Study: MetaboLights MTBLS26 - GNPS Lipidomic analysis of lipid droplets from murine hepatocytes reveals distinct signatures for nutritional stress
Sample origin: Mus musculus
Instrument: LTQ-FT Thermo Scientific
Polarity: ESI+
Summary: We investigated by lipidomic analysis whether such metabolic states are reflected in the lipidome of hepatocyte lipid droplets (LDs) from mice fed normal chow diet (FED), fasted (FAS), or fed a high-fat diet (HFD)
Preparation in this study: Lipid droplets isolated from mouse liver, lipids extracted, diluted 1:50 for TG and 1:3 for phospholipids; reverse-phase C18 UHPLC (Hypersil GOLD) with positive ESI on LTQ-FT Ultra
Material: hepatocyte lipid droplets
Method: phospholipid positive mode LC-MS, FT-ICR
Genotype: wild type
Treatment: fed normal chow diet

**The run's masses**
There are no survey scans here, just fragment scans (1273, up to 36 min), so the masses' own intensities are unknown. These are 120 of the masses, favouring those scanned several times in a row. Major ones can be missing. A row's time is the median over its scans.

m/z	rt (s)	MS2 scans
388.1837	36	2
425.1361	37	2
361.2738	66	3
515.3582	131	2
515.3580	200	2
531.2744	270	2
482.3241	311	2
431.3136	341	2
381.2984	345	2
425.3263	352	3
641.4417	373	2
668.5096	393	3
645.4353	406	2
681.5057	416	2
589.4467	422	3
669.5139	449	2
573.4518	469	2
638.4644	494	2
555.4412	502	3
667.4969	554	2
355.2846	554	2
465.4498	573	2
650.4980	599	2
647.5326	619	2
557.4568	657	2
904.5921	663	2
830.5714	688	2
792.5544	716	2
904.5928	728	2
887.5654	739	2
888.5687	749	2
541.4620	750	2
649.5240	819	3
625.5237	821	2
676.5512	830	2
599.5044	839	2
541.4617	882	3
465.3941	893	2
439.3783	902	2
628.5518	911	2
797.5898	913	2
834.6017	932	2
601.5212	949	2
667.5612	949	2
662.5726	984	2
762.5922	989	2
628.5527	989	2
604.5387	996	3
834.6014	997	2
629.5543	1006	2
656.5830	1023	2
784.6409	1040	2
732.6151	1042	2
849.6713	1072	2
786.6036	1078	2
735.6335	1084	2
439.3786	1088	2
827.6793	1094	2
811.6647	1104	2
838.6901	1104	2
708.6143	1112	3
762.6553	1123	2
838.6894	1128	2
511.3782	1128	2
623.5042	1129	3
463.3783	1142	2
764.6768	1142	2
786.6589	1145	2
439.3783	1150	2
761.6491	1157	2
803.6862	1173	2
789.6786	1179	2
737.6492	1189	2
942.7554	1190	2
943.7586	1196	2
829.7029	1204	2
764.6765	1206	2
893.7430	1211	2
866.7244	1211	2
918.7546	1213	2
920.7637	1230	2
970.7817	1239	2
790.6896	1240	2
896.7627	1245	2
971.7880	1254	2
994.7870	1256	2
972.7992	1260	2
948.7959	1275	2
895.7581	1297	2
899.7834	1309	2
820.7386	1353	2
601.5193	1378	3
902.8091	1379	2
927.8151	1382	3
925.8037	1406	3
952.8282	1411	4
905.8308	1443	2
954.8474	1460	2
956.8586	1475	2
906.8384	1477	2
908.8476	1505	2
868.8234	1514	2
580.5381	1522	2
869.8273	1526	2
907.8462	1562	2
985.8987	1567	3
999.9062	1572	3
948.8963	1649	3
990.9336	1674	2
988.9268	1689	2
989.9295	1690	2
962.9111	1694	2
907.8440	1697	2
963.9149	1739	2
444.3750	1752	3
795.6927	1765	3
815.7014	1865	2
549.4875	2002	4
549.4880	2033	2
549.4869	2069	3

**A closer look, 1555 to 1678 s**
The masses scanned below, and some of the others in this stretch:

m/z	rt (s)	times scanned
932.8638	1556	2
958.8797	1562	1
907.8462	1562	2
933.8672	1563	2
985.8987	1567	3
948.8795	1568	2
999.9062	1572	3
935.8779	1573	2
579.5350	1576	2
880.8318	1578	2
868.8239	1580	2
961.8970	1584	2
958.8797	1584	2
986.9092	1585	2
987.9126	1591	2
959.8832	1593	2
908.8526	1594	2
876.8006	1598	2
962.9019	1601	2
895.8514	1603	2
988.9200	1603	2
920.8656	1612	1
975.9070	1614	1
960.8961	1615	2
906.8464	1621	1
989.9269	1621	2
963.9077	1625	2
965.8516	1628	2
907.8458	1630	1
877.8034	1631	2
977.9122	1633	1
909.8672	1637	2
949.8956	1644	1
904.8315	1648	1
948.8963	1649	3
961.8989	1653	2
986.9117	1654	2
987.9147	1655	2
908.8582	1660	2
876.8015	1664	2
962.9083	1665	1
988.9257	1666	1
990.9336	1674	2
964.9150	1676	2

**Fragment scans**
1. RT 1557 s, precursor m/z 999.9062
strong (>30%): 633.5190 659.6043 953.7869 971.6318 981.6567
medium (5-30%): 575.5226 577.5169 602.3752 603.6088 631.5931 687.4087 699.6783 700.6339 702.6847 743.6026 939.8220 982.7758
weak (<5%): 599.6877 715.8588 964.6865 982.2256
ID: Best ion formula, uncertain: C63H119N2O6+. Another ion of the same compound would help confirm this. Some main peaks are unassigned, so the spectrum may be mixed.

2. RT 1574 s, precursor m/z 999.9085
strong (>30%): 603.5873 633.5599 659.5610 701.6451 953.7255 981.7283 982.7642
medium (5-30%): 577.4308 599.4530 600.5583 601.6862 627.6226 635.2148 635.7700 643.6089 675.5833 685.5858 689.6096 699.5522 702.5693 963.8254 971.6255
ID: Best ion formula, uncertain: C63H119N2O6+. Another ion of the same compound would help confirm this. Some main peaks are unassigned, so the spectrum may be mixed.

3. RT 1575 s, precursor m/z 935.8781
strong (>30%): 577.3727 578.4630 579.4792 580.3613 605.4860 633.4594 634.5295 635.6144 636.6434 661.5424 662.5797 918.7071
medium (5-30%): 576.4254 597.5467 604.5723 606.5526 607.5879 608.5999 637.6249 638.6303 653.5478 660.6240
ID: Best ion formula, uncertain: C59H116NO6+. The selected precursor is its M+1 isotope peak.

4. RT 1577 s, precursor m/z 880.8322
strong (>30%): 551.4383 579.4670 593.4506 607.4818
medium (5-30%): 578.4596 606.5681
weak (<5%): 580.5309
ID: Best ion formula, uncertain: C55H110NO6+. This scan alone may not settle the call. Some main peaks are unassigned, so the spectrum may be mixed.

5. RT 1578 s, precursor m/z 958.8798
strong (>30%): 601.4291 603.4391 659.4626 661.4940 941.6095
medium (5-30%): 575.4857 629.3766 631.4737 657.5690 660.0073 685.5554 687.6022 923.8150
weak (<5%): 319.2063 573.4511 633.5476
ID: Best ion formula, uncertain: C61H116NO6+. Some main peaks are unassigned, so the spectrum may be mixed.

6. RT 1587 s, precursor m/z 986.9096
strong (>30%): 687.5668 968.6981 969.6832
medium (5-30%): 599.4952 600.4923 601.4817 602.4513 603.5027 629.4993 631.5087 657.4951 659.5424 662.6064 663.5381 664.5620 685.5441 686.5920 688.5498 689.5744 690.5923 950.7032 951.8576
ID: Best ion formula, uncertain: C63H120NO6+. Some main peaks are unassigned, so the spectrum may be mixed.

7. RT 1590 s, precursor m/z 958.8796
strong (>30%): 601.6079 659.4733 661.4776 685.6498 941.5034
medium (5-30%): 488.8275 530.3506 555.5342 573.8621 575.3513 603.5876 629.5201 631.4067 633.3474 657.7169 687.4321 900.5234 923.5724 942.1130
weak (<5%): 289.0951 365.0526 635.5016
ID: Best ion formula, uncertain: C61H116NO6+. Some main peaks are unassigned, so the spectrum may be mixed.

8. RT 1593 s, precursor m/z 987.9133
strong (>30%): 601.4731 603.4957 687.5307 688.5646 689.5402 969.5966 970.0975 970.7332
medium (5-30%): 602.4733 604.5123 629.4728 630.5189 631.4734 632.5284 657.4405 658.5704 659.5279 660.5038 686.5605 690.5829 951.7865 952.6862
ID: Best ion formula, uncertain: C63H120NO6+. The selected precursor is its M+1 isotope peak.

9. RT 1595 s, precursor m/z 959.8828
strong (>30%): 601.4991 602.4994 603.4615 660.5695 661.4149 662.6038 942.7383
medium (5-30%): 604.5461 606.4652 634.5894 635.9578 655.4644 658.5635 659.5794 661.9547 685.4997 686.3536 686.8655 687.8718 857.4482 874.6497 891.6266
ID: Best ion formula, uncertain: C61H116NO6+. The selected precursor is its M+1 isotope peak.

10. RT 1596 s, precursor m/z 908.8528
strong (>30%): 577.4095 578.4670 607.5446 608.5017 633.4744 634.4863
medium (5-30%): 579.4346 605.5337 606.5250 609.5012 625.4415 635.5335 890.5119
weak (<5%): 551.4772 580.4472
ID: Best ion formula, uncertain: C57H112NO6+. The selected precursor is its M+2 isotope peak.

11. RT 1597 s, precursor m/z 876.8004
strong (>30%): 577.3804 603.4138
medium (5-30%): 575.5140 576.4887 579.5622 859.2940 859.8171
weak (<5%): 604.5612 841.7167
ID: Best ion formula, uncertain: C55H106NO6+. This scan alone may not settle the call. Some main peaks are unassigned, so the spectrum may be mixed.

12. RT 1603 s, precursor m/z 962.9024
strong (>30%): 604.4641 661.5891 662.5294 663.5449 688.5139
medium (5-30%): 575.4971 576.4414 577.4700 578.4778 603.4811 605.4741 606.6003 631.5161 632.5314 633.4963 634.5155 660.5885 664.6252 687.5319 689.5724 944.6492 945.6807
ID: Best ion formula, uncertain: C61H118NO6+. The selected precursor is its M+2 isotope peak.

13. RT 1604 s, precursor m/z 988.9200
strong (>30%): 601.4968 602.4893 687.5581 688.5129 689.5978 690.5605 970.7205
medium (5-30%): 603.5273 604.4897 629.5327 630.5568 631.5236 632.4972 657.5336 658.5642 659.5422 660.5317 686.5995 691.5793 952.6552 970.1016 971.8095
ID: Best ion formula, uncertain: C63H122NO6+. Some main peaks are unassigned, so the spectrum may be mixed.

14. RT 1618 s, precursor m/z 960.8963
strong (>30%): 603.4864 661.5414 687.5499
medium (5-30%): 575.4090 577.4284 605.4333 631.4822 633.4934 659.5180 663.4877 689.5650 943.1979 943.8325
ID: Best ion formula, uncertain: C61H118NO6+. This scan alone may not settle the call. Some main peaks are unassigned, so the spectrum may be mixed.

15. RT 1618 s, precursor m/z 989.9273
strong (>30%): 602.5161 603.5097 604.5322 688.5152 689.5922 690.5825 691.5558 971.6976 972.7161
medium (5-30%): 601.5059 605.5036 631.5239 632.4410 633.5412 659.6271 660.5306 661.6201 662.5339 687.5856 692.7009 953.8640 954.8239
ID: Best ion formula, uncertain: C63H122NO6+. The selected precursor is its M+1 isotope peak.

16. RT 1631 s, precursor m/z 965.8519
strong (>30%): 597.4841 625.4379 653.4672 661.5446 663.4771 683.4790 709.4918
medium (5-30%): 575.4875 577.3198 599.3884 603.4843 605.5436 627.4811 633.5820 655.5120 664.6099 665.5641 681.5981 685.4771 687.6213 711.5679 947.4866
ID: Best ion formula, uncertain: C63H113O6+. Some main peaks are unassigned, so the spectrum may be mixed.

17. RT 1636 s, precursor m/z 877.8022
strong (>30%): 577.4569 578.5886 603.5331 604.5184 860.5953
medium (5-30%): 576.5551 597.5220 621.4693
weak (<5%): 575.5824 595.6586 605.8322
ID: Best ion formula, uncertain: C55H106NO6+. The selected precursor is its M+1 isotope peak.

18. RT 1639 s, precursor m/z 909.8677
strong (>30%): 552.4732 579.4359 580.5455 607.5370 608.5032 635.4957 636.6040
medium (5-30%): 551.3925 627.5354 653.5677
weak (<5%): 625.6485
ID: Best ion formula, uncertain: C57H114NO6+. The selected precursor is its M+1 isotope peak.

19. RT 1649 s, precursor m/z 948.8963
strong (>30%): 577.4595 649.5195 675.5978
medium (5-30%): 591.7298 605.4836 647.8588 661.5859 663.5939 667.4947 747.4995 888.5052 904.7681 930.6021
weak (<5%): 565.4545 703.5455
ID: Best ion formula, uncertain: C60H118NO6+. This scan alone may not settle the call. Some main peaks are unassigned, so the spectrum may be mixed.

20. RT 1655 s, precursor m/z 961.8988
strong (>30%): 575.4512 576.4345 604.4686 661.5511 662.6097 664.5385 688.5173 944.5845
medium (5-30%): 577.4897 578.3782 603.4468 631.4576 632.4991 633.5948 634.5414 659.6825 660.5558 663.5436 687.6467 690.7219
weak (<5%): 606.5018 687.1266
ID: Best ion formula, uncertain: C61H118NO6+. The selected precursor is its M+1 isotope peak.

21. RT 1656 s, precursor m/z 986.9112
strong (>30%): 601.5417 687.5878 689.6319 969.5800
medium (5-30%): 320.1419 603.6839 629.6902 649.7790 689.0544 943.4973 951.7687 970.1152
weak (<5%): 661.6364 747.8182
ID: Best ion formula, uncertain: C63H120NO6+. Confidence 0.79.
Annotated peaks: m/z 687.5878 C44H79O5+; m/z 629.6902 C45H89+; m/z 603.6839 C43H87+; m/z 601.5417 C36H73O6+

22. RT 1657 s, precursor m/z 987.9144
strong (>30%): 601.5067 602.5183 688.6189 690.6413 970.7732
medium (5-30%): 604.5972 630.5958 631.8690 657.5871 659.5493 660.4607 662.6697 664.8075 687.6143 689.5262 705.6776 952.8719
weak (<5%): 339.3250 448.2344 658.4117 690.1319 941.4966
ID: Best ion formula, uncertain: C63H120NO6+. The selected precursor is its M+1 isotope peak. Confidence 0.65.

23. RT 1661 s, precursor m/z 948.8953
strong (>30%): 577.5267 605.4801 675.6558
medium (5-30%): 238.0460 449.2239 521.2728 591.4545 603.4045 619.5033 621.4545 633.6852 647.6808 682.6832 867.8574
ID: Composition C60H118NO6+; not identified further.

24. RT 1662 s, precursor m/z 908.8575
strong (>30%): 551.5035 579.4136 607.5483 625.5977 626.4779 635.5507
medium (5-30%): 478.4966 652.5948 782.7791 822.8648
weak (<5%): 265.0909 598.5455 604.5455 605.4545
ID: Best ion formula, uncertain: C57H114NO6+. Some main peaks are unassigned, so the spectrum may be mixed.

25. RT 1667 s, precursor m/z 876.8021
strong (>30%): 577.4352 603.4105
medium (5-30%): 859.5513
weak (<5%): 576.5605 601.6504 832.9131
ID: Best ion formula, uncertain: C55H106NO6+. Some main peaks are unassigned, so the spectrum may be mixed.

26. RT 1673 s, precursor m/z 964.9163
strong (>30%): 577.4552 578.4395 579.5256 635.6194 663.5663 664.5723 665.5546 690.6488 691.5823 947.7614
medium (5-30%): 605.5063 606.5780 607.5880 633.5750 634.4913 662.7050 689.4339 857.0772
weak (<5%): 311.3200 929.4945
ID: Best ion formula, uncertain: C61H120NO6+. The selected precursor is its M+2 isotope peak.

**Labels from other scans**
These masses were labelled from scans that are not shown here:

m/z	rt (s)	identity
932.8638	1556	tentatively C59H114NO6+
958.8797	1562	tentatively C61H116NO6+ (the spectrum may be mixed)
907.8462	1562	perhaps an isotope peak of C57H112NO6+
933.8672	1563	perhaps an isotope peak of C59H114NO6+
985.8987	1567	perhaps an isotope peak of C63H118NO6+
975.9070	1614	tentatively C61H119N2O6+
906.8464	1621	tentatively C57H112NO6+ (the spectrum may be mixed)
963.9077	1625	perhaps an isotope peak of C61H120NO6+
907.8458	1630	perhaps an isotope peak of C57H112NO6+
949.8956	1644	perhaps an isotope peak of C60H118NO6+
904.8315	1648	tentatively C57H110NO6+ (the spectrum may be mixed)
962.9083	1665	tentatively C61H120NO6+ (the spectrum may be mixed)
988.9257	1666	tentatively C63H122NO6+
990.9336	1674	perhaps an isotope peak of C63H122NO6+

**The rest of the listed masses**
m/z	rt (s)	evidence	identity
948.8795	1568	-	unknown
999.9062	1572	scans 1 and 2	tentatively C63H119N2O6+ (the spectrum may be mixed)
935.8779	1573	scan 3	perhaps an isotope peak of C59H116NO6+
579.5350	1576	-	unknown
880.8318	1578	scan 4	tentatively C55H110NO6+ (the spectrum may be mixed)
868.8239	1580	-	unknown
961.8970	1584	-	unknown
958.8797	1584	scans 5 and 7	tentatively C61H116NO6+ (the spectrum may be mixed)
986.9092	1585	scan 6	tentatively C63H120NO6+ (the spectrum may be mixed)
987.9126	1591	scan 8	perhaps an isotope peak of C63H120NO6+
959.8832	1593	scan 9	perhaps an isotope peak of C61H116NO6+
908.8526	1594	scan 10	perhaps an isotope peak of C57H112NO6+
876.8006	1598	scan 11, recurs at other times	tentatively C55H106NO6+ (the spectrum may be mixed) (perhaps background, or a peak's tail)
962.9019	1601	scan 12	perhaps an isotope peak of C61H118NO6+
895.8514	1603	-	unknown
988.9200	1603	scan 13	tentatively C63H122NO6+ (the spectrum may be mixed)
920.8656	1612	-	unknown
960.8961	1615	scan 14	tentatively C61H118NO6+ (the spectrum may be mixed)
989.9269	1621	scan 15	perhaps an isotope peak of C63H122NO6+
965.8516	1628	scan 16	tentatively C63H113O6+ (the spectrum may be mixed)
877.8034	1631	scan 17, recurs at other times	perhaps an isotope peak of C55H106NO6+ (perhaps background, or a peak's tail)
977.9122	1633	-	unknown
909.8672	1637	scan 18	perhaps an isotope peak of C57H114NO6+
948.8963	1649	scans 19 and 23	tentatively C60H118NO6+ (the spectrum may be mixed)
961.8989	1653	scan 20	perhaps an isotope peak of C61H118NO6+
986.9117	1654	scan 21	tentatively C63H120NO6+
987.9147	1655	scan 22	perhaps an isotope peak of C63H120NO6+
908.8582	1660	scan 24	tentatively C57H114NO6+ (the spectrum may be mixed)
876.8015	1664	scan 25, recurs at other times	tentatively C55H106NO6+ (the spectrum may be mixed) (perhaps background, or a peak's tail)
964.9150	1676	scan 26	perhaps an isotope peak of C61H120NO6+